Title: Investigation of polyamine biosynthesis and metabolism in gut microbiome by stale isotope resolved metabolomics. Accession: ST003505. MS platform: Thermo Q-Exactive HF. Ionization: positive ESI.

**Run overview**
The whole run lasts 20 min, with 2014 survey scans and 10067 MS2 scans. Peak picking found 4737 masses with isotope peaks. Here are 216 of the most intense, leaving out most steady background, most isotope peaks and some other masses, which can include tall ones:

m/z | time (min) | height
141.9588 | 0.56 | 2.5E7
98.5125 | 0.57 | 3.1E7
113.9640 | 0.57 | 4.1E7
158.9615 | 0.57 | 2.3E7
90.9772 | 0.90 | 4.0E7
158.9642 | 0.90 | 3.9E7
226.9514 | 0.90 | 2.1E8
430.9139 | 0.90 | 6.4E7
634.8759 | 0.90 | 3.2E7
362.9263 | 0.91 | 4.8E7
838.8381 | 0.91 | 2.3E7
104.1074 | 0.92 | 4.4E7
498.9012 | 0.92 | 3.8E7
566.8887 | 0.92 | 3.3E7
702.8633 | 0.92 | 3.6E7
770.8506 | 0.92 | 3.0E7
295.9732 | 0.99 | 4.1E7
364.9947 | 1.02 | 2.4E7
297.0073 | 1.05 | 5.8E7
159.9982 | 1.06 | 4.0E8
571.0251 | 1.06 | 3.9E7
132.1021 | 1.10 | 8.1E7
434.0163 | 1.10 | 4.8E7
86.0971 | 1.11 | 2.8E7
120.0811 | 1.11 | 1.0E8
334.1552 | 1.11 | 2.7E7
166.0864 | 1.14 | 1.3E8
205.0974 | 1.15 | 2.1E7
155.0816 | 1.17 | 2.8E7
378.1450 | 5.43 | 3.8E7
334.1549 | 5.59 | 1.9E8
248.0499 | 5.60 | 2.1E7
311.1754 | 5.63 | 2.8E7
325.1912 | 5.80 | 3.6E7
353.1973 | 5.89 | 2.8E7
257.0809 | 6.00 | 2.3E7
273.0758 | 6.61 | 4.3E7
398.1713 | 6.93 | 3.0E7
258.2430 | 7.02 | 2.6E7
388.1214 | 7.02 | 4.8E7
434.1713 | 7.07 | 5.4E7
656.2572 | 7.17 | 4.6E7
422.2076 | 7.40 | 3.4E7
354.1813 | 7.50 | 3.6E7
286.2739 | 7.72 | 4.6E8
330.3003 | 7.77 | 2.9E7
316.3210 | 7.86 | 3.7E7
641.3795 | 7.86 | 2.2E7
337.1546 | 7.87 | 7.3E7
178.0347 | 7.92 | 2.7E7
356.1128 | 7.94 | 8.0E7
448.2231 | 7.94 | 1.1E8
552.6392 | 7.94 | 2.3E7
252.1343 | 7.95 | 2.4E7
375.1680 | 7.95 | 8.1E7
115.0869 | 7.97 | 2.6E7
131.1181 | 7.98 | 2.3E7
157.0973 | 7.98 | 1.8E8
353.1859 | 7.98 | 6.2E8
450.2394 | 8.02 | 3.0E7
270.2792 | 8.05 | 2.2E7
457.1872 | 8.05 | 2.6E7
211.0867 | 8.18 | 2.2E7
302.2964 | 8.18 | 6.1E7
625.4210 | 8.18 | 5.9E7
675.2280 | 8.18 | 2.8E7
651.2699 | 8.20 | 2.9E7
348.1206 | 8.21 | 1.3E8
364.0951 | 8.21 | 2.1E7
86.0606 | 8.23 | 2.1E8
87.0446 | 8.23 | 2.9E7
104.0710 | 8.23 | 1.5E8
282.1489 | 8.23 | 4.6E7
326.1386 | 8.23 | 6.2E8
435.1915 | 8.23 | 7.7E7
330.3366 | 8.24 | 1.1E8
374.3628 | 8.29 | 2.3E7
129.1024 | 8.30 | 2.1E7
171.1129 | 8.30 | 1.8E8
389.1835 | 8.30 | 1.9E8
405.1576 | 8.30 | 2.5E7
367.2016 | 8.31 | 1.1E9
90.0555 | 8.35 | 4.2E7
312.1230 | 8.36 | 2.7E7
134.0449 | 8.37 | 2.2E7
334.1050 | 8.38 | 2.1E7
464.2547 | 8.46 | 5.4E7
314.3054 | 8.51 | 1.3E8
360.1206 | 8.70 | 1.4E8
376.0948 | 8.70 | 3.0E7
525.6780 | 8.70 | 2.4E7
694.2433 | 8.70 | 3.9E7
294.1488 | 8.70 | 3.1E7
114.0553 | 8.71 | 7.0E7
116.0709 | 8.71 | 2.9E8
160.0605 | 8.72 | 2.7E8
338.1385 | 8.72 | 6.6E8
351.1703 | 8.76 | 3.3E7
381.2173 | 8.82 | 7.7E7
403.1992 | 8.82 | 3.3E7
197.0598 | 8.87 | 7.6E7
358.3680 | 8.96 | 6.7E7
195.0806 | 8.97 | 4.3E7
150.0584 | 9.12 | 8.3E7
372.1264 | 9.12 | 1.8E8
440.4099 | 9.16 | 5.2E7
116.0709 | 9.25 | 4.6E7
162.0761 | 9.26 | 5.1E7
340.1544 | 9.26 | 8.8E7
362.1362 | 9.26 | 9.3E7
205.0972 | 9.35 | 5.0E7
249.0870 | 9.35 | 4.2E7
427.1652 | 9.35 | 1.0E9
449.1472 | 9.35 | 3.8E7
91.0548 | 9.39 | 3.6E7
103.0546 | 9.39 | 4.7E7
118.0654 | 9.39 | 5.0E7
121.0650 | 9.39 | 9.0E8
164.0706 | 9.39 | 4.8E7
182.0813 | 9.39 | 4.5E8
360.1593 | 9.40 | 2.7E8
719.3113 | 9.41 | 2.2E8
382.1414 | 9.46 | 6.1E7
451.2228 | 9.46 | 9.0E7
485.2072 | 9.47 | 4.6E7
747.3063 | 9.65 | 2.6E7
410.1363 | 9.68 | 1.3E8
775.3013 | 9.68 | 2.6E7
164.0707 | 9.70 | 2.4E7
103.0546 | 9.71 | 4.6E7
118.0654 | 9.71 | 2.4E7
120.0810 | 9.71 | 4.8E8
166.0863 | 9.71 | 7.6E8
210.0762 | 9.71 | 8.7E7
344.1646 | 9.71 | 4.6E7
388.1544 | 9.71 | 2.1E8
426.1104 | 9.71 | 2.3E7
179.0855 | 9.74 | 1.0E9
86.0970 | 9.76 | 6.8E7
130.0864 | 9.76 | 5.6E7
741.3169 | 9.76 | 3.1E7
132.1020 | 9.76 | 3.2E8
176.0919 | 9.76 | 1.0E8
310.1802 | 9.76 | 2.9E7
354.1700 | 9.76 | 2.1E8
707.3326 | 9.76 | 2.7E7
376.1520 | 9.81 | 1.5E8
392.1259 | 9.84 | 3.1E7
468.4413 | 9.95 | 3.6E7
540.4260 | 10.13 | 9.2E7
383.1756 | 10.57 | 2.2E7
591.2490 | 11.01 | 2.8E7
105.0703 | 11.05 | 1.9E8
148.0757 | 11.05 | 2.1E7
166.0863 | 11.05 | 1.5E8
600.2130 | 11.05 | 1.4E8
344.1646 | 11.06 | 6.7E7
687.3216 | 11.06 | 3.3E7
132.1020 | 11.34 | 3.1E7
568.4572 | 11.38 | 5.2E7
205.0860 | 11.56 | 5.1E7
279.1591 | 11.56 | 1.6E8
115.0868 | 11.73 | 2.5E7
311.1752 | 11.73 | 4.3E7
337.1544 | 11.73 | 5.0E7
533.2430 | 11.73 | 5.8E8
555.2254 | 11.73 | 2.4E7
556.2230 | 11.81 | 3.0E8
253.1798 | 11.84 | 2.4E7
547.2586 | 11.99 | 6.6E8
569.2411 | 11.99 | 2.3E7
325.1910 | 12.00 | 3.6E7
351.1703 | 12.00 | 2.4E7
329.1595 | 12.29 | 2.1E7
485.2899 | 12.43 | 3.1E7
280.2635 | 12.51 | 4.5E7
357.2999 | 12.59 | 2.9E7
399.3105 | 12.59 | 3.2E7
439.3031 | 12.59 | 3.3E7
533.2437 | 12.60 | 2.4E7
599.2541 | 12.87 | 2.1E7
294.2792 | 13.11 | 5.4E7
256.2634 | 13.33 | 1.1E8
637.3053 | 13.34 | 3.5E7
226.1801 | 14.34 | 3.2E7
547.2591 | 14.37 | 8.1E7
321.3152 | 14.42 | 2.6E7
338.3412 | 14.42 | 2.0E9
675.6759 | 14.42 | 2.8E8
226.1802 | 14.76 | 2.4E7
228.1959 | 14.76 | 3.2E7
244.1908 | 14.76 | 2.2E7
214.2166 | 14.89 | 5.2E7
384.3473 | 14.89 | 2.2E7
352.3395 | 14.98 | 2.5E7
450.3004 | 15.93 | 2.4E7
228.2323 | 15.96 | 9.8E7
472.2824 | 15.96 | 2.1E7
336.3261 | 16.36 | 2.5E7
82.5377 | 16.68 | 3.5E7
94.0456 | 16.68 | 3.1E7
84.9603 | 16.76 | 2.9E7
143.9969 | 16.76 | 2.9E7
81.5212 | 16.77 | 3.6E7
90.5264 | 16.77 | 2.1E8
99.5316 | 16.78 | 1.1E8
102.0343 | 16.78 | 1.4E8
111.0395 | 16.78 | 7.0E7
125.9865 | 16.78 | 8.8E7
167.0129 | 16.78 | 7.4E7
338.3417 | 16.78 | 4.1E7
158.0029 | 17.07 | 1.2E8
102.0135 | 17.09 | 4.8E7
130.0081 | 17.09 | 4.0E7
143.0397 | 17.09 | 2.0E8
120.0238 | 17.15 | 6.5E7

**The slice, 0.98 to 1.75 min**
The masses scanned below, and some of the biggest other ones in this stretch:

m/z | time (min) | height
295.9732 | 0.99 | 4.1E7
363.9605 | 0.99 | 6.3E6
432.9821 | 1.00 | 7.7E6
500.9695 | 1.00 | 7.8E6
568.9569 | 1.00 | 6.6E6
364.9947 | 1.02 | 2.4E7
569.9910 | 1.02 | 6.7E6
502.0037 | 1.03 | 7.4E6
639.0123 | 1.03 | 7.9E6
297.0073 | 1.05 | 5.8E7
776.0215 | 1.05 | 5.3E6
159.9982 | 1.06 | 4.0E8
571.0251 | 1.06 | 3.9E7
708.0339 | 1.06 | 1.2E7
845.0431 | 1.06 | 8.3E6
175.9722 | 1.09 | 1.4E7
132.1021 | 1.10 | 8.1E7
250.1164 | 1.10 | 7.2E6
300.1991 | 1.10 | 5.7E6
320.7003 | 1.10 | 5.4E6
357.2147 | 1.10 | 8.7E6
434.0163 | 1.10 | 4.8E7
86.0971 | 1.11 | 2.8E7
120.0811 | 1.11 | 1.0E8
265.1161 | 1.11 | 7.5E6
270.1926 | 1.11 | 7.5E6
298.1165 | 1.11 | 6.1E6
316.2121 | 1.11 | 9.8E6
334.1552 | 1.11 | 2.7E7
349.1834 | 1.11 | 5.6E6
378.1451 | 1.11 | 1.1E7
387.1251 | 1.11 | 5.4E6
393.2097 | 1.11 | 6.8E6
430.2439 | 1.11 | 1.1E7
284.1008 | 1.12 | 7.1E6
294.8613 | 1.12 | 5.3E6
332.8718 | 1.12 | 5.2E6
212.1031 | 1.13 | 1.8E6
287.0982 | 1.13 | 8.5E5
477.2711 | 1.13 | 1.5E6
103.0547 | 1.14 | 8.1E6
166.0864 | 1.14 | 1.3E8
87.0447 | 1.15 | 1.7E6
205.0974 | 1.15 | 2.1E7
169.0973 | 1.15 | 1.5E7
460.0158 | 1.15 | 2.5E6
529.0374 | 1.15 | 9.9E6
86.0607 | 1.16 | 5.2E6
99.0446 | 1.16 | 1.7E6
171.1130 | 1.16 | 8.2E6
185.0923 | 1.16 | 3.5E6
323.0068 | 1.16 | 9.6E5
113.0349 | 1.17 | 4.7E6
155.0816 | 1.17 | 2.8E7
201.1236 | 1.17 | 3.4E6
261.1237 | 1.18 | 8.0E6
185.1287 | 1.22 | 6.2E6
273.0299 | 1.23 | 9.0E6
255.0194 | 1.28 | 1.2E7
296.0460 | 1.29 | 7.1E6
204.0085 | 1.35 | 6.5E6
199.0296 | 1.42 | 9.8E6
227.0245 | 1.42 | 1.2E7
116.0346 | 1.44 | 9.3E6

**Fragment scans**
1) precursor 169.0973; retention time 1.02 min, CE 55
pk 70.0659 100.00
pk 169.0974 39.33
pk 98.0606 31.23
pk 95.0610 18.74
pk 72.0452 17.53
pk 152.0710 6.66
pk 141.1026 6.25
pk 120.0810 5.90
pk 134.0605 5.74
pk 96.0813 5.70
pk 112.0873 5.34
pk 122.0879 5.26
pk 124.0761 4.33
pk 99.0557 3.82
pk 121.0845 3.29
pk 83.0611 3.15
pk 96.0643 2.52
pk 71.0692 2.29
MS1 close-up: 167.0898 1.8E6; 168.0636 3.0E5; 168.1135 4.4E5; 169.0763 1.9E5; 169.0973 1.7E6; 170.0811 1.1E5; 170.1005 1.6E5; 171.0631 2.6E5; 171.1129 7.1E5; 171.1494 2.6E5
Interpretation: Composition C8H13N2O2+; not identified further. Estimated probability 1.00. Likely class: Carboxylic acids and derivatives.
Fragment ions: 70.0659 C4H8N+ (loss of C4H5NO2); 72.0452 C3H6NO+ (loss of C5H7NO); 95.0610 C5H7N2+ (loss of C3H6O2); 96.0813 C6H10N+ (loss of C2H3NO2); 98.0606 C5H8NO+ (loss of C3H5NO); 124.0761 C7H10NO+ (loss of CH3NO); 134.0605 C8H8NO+ (loss of H2O + NH3); 141.1026 C7H13N2O+ (loss of CO); 152.0710 C8H10NO2+ (loss of NH3); 169.0974 precursor

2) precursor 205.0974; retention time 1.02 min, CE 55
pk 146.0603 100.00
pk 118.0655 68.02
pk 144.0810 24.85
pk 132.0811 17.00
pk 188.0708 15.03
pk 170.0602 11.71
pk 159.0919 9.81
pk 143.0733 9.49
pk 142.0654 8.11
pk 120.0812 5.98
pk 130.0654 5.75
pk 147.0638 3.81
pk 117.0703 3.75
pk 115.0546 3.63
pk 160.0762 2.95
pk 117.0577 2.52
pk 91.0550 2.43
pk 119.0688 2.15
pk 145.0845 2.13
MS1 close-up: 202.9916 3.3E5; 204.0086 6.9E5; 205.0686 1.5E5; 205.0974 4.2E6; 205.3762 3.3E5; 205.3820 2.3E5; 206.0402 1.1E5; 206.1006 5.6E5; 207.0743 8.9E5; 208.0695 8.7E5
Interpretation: [M+H]+ of Tryptophan (C11H12N2O2); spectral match. NC(Cc1c[nH]c2ccccc12)C(=O)O A positional isomer or stereoisomer could give the same spectrum. Compound class: Organoheterocyclic compounds > Indoles and derivatives.
Fragment ions: 91.0550 C7H7+; 115.0546 C9H7+ (loss of C2H6N2O2); 117.0703 C9H9+ (loss of C2H4N2O2); 118.0655 C8H8N+ from *c1c[nH]c2ccccc12; 130.0654 C9H8N+ indolylmethyl (quinolinium); 132.0811 C9H10N+ from *Cc1c[nH]c2ccccc12; 142.0654 C10H8N+ (loss of CH5NO2); 144.0810 C10H10N+ (loss of CH3NO2); 146.0603 C9H8NO+ (loss of C2H5NO); 159.0919 C10H11N2+ tryptophan immonium; 160.0762 C10H10NO+ (loss of CH3NO); 170.0602 C11H8NO+ (loss of H2O + NH3); 188.0708 C11H10NO2+ (loss of NH3)

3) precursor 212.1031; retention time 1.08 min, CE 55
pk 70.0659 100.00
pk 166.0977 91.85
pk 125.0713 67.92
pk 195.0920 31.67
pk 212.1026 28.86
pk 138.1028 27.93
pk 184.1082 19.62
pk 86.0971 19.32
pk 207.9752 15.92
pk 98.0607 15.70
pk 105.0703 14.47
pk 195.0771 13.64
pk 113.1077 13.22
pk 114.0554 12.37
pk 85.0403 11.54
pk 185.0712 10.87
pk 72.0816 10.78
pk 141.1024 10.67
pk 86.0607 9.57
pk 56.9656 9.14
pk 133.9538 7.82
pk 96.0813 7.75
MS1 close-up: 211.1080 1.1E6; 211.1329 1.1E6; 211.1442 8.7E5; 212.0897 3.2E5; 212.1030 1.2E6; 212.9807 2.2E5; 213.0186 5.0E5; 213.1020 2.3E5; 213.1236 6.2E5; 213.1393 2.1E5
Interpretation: C9H14N3O3+; most likely C9H13N3O3 as [M+H]+. No structure assigned. Estimated probability 0.85. Likely class: Carboxylic acids and derivatives.
Fragment ions: 70.0659 C4H8N+; 72.0816 C4H10N+; 85.0403 C3H5N2O+; 86.0607 C4H8NO+; 86.0971 C5H12N+; 96.0813 C6H10N+; 98.0607 C5H8NO+; 105.0703 C8H9+; 113.1077 C6H13N2+ (loss of C3HNO3); 114.0554 C5H8NO2+ (loss of C4H6N2O); 125.0713 C6H9N2O+ (loss of C3H5NO2); 138.1028 C7H12N3+ (loss of C2H2O3); 141.1024 C7H13N2O+ (loss of C2HNO2); 166.0977 C8H12N3O+ (loss of CH2O2); 184.1082 C8H14N3O2+ (loss of CO); 195.0771 C9H11N2O3+ (loss of NH3); 212.1026 precursor

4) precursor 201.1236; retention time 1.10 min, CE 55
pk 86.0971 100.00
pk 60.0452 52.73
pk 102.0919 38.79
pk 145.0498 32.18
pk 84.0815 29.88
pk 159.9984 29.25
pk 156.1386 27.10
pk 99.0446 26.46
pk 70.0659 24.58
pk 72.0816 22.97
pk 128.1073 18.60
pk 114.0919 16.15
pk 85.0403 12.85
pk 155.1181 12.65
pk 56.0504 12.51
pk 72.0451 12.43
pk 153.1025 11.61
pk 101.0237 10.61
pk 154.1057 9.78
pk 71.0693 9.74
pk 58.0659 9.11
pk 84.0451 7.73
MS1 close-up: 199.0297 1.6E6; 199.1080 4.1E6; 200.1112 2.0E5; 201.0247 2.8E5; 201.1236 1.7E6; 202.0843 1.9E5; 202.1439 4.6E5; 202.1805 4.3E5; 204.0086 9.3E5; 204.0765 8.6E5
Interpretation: Composition C9H17N2O3+; not identified further. Estimated probability 1.00.
Fragment ions: 56.0504 C3H6N+; 58.0659 C3H8N+; 60.0452 C2H6NO+; 70.0659 C4H8N+; 72.0451 C3H6NO+; 72.0816 C4H10N+; 84.0451 C4H6NO+; 84.0815 C5H10N+; 85.0403 C3H5N2O+; 86.0971 C5H12N+; 99.0446 C5H7O2+; 101.0237 C4H5O3+; 102.0919 C5H12NO+ (loss of C4H5NO2); 114.0919 C6H12NO+ (loss of C3H5NO2); 128.1073 C7H14NO+ (loss of C2H3NO2); 153.1025 C8H13N2O+ (loss of CH4O2); 155.1181 C8H15N2O+ (loss of CH2O2)

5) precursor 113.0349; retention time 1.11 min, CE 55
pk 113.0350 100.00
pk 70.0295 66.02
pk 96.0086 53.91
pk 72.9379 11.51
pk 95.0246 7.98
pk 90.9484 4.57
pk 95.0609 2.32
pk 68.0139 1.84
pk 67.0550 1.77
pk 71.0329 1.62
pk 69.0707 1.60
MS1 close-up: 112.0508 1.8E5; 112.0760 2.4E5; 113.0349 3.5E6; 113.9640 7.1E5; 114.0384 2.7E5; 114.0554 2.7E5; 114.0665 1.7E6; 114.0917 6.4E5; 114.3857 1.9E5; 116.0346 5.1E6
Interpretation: Putatively Uracil (C4H4N2O2, [M+H]+): O=c1cc[nH]c(=O)[nH]1 Stereochemistry is not determined. Belongs to Organoheterocyclic compounds / Diazines.
Fragment ions: 68.0139 C3H2NO+ (loss of CH3NO); 70.0295 C3H4NO+ (loss of HNCO); 95.0246 C4H3N2O+ (loss of H2O); 96.0086 C4H2NO2+ (loss of NH3); 113.0350 precursor

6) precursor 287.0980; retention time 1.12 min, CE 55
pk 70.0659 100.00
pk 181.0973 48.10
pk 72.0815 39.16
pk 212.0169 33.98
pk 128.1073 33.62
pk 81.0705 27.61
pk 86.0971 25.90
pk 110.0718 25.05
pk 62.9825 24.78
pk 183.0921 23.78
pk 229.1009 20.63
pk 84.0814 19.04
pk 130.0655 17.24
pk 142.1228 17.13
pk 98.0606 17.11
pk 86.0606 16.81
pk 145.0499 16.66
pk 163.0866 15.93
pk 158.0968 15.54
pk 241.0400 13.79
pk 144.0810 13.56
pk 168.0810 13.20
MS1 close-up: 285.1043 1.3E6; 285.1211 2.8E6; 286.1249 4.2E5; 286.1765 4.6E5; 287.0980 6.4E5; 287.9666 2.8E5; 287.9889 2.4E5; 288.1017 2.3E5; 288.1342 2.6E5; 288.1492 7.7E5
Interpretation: By mass alone: 158.0968 C11H12N+, 144.0810 C10H10N+, 130.0655 C9H8N+, 110.0718 C5H8N3+, 98.0606 C5H8NO+, 86.0971 C5H12N+, 86.0606 C4H8NO+, 84.0814 C5H10N+, 81.0705 C6H9+, 72.0815 C4H10N+, 70.0659 C4H8N+. Commonly read as 130.0655 (indole methylene), 110.0718 (histidine immonium), 86.0971 (leucine or isoleucine immonium), though other structures fit.

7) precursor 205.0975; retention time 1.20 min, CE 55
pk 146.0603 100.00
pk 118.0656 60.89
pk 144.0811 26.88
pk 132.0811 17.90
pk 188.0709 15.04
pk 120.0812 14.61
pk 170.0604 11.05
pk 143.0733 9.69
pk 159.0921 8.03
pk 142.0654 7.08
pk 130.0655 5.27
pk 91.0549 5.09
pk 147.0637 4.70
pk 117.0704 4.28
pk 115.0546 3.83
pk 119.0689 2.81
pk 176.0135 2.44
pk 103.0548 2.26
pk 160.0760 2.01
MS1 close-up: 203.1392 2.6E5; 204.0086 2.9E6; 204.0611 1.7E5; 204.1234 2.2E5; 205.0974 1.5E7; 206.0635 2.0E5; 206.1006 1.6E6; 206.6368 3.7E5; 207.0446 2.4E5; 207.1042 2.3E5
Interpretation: Tryptophan, C11H12N2O2, [M+H]+, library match (level 2). SMILES NC(Cc1c[nH]c2ccccc12)C(=O)O. Belongs to Organoheterocyclic compounds > Indoles and derivatives.
Fragment ions: 91.0549 C7H7+; 115.0546 C9H7+ (loss of C2H6N2O2); 117.0704 C9H9+ (loss of C2H4N2O2); 118.0656 C8H8N+ from *c1c[nH]c2ccccc12; 130.0655 C9H8N+ indolylmethyl (quinolinium); 132.0811 C9H10N+ from *Cc1c[nH]c2ccccc12; 142.0654 C10H8N+ (loss of CH5NO2); 144.0811 C10H10N+ (loss of CH3NO2); 146.0603 C9H8NO+ (loss of C2H5NO); 159.0921 C10H11N2+ tryptophan immonium; 160.0760 C10H10NO+ (loss of CH3NO); 170.0604 C11H8NO+ (loss of H2O + NH3); 188.0709 C11H10NO2+ (loss of NH3)

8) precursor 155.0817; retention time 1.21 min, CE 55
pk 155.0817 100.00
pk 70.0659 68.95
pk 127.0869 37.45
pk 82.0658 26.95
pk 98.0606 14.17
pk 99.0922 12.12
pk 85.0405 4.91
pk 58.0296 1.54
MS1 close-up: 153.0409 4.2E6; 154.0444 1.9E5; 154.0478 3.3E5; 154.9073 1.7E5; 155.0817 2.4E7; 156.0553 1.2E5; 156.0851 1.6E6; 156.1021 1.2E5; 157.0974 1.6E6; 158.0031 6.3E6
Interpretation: [M+H]+ of C7H10N2O2: Cyclo-prolylglycine, O=C1NCC(=O)N2CCCC12, or an isomer much like it. Estimated probability 0.92. Likely class: Carboxylic acids and derivatives.
Fragment ions: 70.0659 C4H8N+ (loss of C3H3NO2); 82.0658 C5H8N+ (loss of C2H3NO2); 85.0405 C3H5N2O+ (loss of C4H6O); 98.0606 C5H8NO+ (loss of C2H3NO); 99.0922 C5H11N2+ (loss of C2O2); 127.0869 C6H11N2O+ (loss of CO); 155.0817 precursor

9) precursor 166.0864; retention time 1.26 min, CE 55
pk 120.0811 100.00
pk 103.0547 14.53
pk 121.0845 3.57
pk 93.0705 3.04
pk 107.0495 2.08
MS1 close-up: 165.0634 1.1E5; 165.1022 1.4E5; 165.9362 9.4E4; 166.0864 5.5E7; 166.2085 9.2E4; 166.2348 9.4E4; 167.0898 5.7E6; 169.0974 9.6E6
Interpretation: [M+H]+, C9H11NO2, NC(Cc1ccccc1)C(=O)O, Phenylalanine [level 2] Regioisomers cannot be ruled out by MS2. Class: Carboxylic acids and derivatives.
Fragment ions: 93.0705 C7H9+ (loss of C2H3NO2); 103.0547 C8H7+ (loss of CH5NO2); 107.0495 C7H7O+ (loss of C2H5NO); 120.0811 C8H10N+ (loss of CH2O2)

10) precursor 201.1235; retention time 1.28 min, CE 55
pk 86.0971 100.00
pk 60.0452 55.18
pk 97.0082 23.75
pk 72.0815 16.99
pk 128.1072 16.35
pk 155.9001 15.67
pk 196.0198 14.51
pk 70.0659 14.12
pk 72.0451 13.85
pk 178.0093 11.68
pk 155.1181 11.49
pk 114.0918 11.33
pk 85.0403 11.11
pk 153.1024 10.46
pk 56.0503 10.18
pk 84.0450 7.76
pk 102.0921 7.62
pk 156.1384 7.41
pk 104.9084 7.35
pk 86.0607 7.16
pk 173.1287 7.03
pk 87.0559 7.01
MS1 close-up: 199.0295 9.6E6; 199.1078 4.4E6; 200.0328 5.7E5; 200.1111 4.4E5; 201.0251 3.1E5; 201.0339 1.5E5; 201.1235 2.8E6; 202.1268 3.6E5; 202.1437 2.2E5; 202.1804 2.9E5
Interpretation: C9H17N2O3+; most likely C9H16N2O3 as [M+H]+. No structure assigned. Estimated probability 0.82.
Fragment ions: 56.0503 C3H6N+; 60.0452 C2H6NO+; 70.0659 C4H8N+; 72.0451 C3H6NO+; 72.0815 C4H10N+; 84.0450 C4H6NO+; 85.0403 C3H5N2O+; 86.0607 C4H8NO+; 86.0971 C5H12N+; 87.0559 C3H7N2O+; 102.0921 C5H12NO+ (loss of C4H5NO2); 114.0918 C6H12NO+ (loss of C3H5NO2); 128.1072 C7H14NO+ (loss of C2H3NO2); 153.1024 C8H13N2O+ (loss of CH4O2); 155.1181 C8H15N2O+ (loss of CH2O2); 173.1287 C8H17N2O2+ (loss of CO)

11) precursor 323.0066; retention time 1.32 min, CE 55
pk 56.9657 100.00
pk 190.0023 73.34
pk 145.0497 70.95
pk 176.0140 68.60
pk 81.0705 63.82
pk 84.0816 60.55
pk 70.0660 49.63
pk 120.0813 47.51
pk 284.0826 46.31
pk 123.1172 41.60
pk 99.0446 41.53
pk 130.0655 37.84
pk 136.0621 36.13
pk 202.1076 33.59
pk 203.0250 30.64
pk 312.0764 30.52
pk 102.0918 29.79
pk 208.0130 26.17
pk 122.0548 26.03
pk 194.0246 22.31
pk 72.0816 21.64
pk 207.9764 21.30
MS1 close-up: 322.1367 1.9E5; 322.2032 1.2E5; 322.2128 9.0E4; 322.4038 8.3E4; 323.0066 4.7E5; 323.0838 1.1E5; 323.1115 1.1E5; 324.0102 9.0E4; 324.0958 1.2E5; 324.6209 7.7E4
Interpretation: By mass alone: 120.0813 C8H10N+, 102.0918 C5H12NO+, 99.0446 C5H7O2+, 84.0816 C5H10N+, 81.0705 C6H9+, 72.0816 C4H10N+, 70.0660 C4H8N+. Commonly read as 120.0813 (phenylalanine immonium), 84.0816 (lysine or pipecolate immonium), 70.0660 (proline immonium), though other structures fit.

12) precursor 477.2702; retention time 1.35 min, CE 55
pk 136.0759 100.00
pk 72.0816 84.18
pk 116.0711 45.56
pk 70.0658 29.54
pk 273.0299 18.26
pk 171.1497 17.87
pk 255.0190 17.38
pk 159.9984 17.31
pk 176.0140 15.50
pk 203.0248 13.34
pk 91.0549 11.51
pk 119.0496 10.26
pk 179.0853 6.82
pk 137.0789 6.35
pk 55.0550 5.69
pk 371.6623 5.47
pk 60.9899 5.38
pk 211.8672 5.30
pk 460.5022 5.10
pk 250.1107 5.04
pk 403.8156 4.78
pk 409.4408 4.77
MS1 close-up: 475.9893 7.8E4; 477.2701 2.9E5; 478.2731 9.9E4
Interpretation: C24H37N4O6+; most likely C24H36N4O6 as [M+H]+. No structure assigned. Estimated probability 0.96.
Fragment ions: 55.0550 C4H7+; 70.0658 C4H8N+; 72.0816 C4H10N+; 91.0549 C7H7+; 116.0711 C5H10NO2+; 119.0496 C8H7O+; 136.0759 C8H10NO+; 171.1497 C9H19N2O+
Chance of each structure for C24H36N4O6 [M+H]+: CC(C)C(N)C(=O)NC(C(=O)NC(Cc1ccc(O)cc1)C(=O)N1CCCC1C(=O)O)C(C)C (in silico) 0.12; none of these 0.88

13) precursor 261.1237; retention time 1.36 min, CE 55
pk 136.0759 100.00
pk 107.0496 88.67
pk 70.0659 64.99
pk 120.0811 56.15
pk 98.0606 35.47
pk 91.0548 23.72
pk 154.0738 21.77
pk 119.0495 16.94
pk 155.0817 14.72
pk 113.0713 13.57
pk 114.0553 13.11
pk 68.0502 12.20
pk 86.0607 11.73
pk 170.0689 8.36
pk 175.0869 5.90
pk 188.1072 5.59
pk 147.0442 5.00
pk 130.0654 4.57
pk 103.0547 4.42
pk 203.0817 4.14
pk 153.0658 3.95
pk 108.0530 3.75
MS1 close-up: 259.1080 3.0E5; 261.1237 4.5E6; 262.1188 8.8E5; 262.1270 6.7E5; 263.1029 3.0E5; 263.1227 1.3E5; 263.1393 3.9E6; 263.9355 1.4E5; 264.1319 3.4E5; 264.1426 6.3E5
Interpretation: [M+H]+ of C14H16N2O3. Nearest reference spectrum cyclo(tyrosyl-prolyl), O=C1C(Cc2ccc(O)cc2)N=C(O)C2CCCN12; the fit is partial, so an isomer is as likely. (Organic acids and derivatives > Carboxylic acids and derivatives).
Fragment ions: 70.0659 C4H8N+; 91.0548 C7H7+; 98.0606 C5H8NO+; 107.0496 C7H7O+; 113.0713 C5H9N2O+; 114.0553 C5H8NO2+; 119.0495 C8H7O+; 136.0759 C8H10NO+; 147.0442 C9H7O2+; 153.0658 C7H9N2O2+; 154.0738 C7H10N2O2+•; 155.0817 C7H11N2O2+; 188.1072 C12H14NO+ (loss of C2H3NO2)

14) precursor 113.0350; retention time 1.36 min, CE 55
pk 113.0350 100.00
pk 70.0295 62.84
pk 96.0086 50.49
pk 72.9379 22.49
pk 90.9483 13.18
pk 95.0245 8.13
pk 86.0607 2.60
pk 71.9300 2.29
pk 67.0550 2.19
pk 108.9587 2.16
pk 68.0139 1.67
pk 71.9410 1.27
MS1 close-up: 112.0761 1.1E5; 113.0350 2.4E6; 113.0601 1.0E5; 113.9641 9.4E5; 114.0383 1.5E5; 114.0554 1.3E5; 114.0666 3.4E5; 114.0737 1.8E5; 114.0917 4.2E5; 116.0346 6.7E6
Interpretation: Uracil, C4H4N2O2, [M+H]+, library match (level 2). SMILES O=c1cc[nH]c(=O)[nH]1. Compound class: Organoheterocyclic compounds > Diazines.
Fragment ions: 68.0139 C3H2NO+ (loss of CH3NO); 70.0295 C3H4NO+ (loss of HNCO); 95.0245 C4H3N2O+ (loss of H2O); 96.0086 C4H2NO2+ (loss of NH3); 113.0350 precursor

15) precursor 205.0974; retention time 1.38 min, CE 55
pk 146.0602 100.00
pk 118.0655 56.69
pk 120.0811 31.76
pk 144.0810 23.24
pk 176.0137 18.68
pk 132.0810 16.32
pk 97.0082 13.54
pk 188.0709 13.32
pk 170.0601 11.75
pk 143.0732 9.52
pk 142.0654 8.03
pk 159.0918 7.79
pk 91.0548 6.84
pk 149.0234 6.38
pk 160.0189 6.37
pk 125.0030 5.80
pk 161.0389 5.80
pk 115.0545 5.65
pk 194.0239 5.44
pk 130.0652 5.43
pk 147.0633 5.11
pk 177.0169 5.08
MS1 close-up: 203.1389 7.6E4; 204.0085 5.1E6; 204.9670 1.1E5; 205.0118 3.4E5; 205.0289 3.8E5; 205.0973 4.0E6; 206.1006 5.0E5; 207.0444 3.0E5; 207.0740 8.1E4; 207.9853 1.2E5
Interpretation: C11H12N2O2, [M+H]+: Tryptophan or an isomer (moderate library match). c12ccccc1c(CC(N)C(=O)O)c[nH]2. Compound class: Organoheterocyclic compounds / Indoles and derivatives.
Fragment ions: 91.0548 C7H7+; 115.0545 C9H7+ (loss of C2H6N2O2); 118.0655 C8H8N+ (loss of C3H5NO2); 130.0652 C9H8N+ (loss of C2H5NO2); 132.0810 C9H10N+ (loss of C2H3NO2); 142.0654 C10H8N+ (loss of CH5NO2); 144.0810 C10H10N+ (loss of CH3NO2); 146.0602 C9H8NO+ (loss of C2H5NO); 159.0918 C10H11N2+ (loss of CH2O2); 170.0601 C11H8NO+ (loss of H2O + NH3); 188.0709 C11H10NO2+ (loss of NH3)

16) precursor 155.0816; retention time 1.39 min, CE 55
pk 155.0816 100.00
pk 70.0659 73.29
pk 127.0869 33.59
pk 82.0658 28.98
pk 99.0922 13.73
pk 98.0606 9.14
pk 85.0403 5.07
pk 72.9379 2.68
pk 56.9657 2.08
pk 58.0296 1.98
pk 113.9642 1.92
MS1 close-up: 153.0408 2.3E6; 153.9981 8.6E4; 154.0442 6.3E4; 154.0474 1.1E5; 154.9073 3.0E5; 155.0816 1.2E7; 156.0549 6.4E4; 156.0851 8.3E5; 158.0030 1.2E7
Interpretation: [M+H]+ of C7H10N2O2: Cyclo-prolylglycine, O=C1NCC(=O)N2CCCC12, or an isomer much like it. Estimated probability 0.91. Likely class: Carboxylic acids and derivatives.
Fragment ions: 70.0659 C4H8N+ (loss of C3H3NO2); 82.0658 C5H8N+ (loss of C2H3NO2); 85.0403 C3H5N2O+ (loss of C4H6O); 98.0606 C5H8NO+ (loss of C2H3NO); 99.0922 C5H11N2+ (loss of C2O2); 127.0869 C6H11N2O+ (loss of CO); 155.0816 precursor

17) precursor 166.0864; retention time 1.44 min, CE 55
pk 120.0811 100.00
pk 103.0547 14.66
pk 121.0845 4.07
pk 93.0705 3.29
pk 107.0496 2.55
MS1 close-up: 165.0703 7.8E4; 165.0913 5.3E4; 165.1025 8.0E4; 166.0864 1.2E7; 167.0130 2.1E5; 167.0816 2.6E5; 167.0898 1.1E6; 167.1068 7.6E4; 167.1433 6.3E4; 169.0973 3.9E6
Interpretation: Phenylalanine, C9H11NO2, [M+H]+, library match (level 2). SMILES NC(Cc1ccccc1)C(=O)O. Compound class: Organic acids and derivatives > Carboxylic acids and derivatives.
Fragment ions: 93.0705 C7H9+ (loss of C2H3NO2); 103.0547 C8H7+ (loss of CH5NO2); 107.0496 C7H7O+ (loss of C2H5NO); 120.0811 C8H10N+ (loss of CH2O2)

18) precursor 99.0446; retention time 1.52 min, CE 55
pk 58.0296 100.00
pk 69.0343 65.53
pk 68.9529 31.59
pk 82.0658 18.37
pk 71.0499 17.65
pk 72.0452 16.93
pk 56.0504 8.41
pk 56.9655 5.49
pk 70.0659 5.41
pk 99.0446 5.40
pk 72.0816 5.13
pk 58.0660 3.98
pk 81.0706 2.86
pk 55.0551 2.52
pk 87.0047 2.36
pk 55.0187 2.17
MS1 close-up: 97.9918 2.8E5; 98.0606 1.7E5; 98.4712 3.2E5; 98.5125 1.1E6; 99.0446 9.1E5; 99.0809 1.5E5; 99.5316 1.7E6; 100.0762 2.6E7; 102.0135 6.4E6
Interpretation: Losses from the precursor: CH2O to 69.0343. By mass alone: 71.0499 C4H7O+, 69.0343 C4H5O+, 58.0296 C2H4NO+. The spectrum may be mixed.

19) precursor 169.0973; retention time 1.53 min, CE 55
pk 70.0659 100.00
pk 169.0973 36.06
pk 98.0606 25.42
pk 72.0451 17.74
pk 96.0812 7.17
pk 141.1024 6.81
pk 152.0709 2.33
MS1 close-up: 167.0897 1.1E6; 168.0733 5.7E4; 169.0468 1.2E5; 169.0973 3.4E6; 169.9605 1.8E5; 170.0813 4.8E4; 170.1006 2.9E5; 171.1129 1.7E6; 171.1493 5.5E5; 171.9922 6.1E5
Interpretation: [M+H]+ of C8H12N2O2, probably Cyclo(-Ala-Pro), CC1N=C(O)C2CCCN2C1=O. Estimated probability 0.71. Likely class: Carboxylic acids and derivatives.
Fragment ions: 70.0659 C4H8N+ pyrrolinium (proline/pyrrolidine immonium); 72.0451 C3H6NO+ (loss of C5H7NO); 96.0812 C6H10N+ (loss of C2H3NO2); 98.0606 C5H8NO+ (loss of C3H5NO); 141.1024 C7H13N2O+ (loss of CO); 169.0973 precursor
Chance of each structure for C8H12N2O2 [M+H]+: Cyclo(-Ala-Pro), CC1N=C(O)C2CCCN2C1=O 0.71; none of these 0.29

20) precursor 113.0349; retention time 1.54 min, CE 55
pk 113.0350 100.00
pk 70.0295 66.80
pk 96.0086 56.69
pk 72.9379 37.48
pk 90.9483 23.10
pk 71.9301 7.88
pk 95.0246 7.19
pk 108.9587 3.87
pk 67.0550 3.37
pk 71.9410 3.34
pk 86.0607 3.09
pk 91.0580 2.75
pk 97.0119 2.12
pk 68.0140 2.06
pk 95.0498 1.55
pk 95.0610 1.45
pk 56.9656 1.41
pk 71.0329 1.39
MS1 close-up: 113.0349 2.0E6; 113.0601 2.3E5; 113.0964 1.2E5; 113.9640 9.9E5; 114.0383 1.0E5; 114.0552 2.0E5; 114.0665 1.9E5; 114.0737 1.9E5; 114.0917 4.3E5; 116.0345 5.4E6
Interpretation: Putatively Uracil (C4H4N2O2, [M+H]+): O=c1cc[nH]c(=O)[nH]1. Belongs to Diazines.
Fragment ions: 68.0140 C3H2NO+ (loss of CH3NO); 70.0295 C3H4NO+ (loss of HNCO); 95.0246 C4H3N2O+ (loss of H2O); 96.0086 C4H2NO2+ (loss of NH3); 113.0350 precursor

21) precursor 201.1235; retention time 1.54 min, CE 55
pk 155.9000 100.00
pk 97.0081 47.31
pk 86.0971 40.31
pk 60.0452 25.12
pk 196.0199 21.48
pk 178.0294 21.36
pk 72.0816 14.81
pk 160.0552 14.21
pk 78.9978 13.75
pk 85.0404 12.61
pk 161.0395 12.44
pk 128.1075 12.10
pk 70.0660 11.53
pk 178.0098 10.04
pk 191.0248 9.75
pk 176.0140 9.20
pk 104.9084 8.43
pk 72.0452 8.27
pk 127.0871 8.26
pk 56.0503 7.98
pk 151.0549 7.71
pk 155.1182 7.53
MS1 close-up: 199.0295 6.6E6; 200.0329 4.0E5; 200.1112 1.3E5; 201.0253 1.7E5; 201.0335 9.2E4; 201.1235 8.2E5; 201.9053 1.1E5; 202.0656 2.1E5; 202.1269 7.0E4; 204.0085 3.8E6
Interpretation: C9H17N2O3+; most likely C9H16N2O3 as [M+H]+. No structure assigned. Much of the strong signal is not assigned to this ion.

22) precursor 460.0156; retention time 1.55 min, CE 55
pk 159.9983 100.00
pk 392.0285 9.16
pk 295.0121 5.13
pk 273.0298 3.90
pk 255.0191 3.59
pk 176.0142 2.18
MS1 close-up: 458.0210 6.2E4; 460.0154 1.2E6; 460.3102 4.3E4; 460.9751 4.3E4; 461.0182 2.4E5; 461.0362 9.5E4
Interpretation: Candidate ion formulas, none certain: C14H17NNaO11P2+, score 0.18.

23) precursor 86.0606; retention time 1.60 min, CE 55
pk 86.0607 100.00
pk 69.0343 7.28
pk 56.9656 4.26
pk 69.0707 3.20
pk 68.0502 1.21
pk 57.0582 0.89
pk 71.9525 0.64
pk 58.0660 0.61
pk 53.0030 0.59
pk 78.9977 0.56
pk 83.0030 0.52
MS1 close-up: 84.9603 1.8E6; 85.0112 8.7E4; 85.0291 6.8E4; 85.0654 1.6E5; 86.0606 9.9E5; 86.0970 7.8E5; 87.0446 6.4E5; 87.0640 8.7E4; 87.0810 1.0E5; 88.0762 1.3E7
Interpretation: This mass peaks at the same time as that of scan 13, whose fragments include this mass, so it may be a piece broken off in the ion source. From this scan alone: Losses from the precursor: NH3 to 69.0343, H2O to 68.0502. By mass alone: 69.0343 C4H5O+, 68.0502 C4H6N+, 58.0660 C3H8N+.

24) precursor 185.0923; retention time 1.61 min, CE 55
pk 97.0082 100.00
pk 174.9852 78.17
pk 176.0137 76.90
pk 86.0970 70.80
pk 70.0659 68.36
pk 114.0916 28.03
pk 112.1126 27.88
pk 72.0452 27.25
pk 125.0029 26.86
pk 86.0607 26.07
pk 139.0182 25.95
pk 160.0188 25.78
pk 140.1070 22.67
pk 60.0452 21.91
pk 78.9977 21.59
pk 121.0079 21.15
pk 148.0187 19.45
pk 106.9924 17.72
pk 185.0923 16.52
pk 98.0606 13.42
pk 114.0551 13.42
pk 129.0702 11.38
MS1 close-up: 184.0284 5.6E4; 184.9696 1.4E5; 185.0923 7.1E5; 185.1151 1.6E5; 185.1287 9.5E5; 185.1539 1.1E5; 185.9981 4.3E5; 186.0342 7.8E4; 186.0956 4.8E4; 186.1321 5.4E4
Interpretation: Best ion formula, uncertain: C8H13N2O3+. Much of the strong signal is not assigned to this ion. The spectrum may be mixed.

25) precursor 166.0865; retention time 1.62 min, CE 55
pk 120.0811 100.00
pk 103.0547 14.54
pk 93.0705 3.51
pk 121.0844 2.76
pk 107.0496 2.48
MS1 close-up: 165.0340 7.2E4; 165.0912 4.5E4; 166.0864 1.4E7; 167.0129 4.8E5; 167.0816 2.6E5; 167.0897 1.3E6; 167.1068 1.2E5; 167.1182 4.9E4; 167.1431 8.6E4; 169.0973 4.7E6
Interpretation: Putatively Phenylalanine (C9H11NO2, [M+H]+): NC(Cc1ccccc1)C(=O)O. (Organic acids and derivatives > Carboxylic acids and derivatives).
Fragment ions: 93.0705 C7H9+ (loss of C2H3NO2); 103.0547 C8H7+ (loss of CH5NO2); 107.0496 C7H7O+ (loss of C2H5NO); 120.0811 C8H10N+ (loss of CH2O2)

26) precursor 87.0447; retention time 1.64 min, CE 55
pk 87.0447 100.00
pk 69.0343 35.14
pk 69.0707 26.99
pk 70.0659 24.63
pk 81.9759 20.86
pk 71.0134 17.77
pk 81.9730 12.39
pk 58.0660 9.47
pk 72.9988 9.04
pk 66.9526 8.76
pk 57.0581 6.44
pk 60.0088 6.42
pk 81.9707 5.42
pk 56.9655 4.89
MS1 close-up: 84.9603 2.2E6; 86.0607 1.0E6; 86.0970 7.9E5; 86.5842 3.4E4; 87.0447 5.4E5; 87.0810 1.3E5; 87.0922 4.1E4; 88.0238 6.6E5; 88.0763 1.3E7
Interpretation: Losses from the precursor: H2O to 69.0343. By mass alone: 71.0134 C3H3O2+, 69.0343 C4H5O+.

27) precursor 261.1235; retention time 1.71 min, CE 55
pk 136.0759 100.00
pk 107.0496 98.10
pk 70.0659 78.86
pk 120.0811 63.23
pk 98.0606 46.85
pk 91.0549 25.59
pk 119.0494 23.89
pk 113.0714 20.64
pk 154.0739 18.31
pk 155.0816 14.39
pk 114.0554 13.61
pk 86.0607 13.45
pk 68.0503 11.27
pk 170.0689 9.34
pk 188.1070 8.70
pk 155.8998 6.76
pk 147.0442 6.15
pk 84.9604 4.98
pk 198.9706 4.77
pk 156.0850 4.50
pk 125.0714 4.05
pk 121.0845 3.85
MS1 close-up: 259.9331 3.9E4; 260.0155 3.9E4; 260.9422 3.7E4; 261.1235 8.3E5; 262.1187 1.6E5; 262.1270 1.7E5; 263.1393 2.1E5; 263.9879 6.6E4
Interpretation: [M+H]+ of C14H16N2O3. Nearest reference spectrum cyclo(tyrosyl-prolyl), O=C1C(Cc2ccc(O)cc2)N=C(O)C2CCCN12; the fit is partial, so an isomer is as likely. Compound class: Carboxylic acids and derivatives.
Fragment ions: 70.0659 C4H8N+; 98.0606 C5H8NO+; 107.0496 C7H7O+; 113.0714 C5H9N2O+; 119.0494 C8H7O+; 136.0759 C8H10NO+; 147.0442 C9H7O2+; 154.0739 C7H10N2O2+•; 155.0816 C7H11N2O2+; 188.1070 C12H14NO+ (loss of C2H3NO2)

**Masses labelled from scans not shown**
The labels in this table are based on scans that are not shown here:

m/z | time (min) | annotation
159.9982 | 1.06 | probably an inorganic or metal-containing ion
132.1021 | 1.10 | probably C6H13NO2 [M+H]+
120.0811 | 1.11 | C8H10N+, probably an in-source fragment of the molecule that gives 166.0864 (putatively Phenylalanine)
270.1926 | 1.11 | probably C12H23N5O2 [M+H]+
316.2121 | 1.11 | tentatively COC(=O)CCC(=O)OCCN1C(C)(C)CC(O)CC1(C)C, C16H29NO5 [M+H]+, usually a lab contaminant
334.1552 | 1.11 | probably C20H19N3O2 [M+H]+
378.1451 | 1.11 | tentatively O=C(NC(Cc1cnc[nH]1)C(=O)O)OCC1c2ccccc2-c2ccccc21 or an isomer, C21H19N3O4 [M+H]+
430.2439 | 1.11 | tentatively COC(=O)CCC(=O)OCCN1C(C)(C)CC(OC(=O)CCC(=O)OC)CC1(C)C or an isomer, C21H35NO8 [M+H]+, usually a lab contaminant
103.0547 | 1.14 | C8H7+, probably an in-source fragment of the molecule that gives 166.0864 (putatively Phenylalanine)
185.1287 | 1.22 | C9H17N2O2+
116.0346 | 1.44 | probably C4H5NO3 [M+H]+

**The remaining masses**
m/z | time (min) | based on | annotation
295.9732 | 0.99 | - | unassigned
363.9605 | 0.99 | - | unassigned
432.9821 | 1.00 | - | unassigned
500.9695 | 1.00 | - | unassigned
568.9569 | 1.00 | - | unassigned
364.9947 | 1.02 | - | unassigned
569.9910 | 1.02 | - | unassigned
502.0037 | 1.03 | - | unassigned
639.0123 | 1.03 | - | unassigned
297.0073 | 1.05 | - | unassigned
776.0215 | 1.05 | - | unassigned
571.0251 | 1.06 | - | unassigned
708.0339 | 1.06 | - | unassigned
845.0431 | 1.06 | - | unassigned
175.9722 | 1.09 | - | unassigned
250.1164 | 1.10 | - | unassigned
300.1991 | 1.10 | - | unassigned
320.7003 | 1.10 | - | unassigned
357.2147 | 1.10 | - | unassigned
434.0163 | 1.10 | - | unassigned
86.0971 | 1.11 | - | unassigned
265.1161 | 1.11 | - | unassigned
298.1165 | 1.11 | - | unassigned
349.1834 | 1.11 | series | probably an ethoxylated polymer, one of a series 44.026 Da apart in neutral mass
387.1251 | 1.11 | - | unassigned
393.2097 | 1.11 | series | probably an ethoxylated polymer, one of a series 44.026 Da apart in neutral mass
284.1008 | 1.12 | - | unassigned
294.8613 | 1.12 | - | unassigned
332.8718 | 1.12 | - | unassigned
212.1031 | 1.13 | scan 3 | probably C9H13N3O3 [M+H]+
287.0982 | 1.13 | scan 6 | unassigned
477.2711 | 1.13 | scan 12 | probably C24H36N4O6 [M+H]+
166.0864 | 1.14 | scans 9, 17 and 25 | putatively Phenylalanine, C9H11NO2 [M+H]+
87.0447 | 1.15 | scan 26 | unassigned
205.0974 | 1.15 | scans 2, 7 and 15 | putatively Tryptophan, C11H12N2O2 [M+H]+
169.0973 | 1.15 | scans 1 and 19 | likely Cyclo(-Ala-Pro), C8H12N2O2 [M+H]+
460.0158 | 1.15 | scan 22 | unassigned
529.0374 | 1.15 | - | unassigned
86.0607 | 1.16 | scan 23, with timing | probably an in-source fragment of the molecule that gives 261.1237 (tentatively cyclo(tyrosyl-prolyl) or an isomer)
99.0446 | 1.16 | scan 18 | unassigned
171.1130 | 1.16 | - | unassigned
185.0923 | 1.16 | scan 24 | tentatively C8H13N2O3+ (the spectrum may be mixed)
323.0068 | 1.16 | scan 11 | unassigned
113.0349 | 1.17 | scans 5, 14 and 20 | putatively Uracil, C4H4N2O2 [M+H]+
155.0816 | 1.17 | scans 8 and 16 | Cyclo-prolylglycine or an isomer, C7H10N2O2 [M+H]+
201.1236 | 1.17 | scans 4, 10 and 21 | probably C9H16N2O3 [M+H]+
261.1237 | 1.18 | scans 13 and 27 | tentatively cyclo(tyrosyl-prolyl) or an isomer, C14H16N2O3 [M+H]+
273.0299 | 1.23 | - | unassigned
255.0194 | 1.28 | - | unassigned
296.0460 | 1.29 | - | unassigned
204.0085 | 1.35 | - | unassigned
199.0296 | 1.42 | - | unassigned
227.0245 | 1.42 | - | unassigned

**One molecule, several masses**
- At 1.14 min, 3 masses probably come from one molecule, putatively Phenylalanine (C9H11NO2): 166.0864 [M+H]+, 103.0547 fragment and 120.0811 fragment.
- At 1.18 min, 2 masses probably come from one molecule, tentatively cyclo(tyrosyl-prolyl) or an isomer (C14H16N2O3): 261.1237 [M+H]+ and 86.0607 fragment.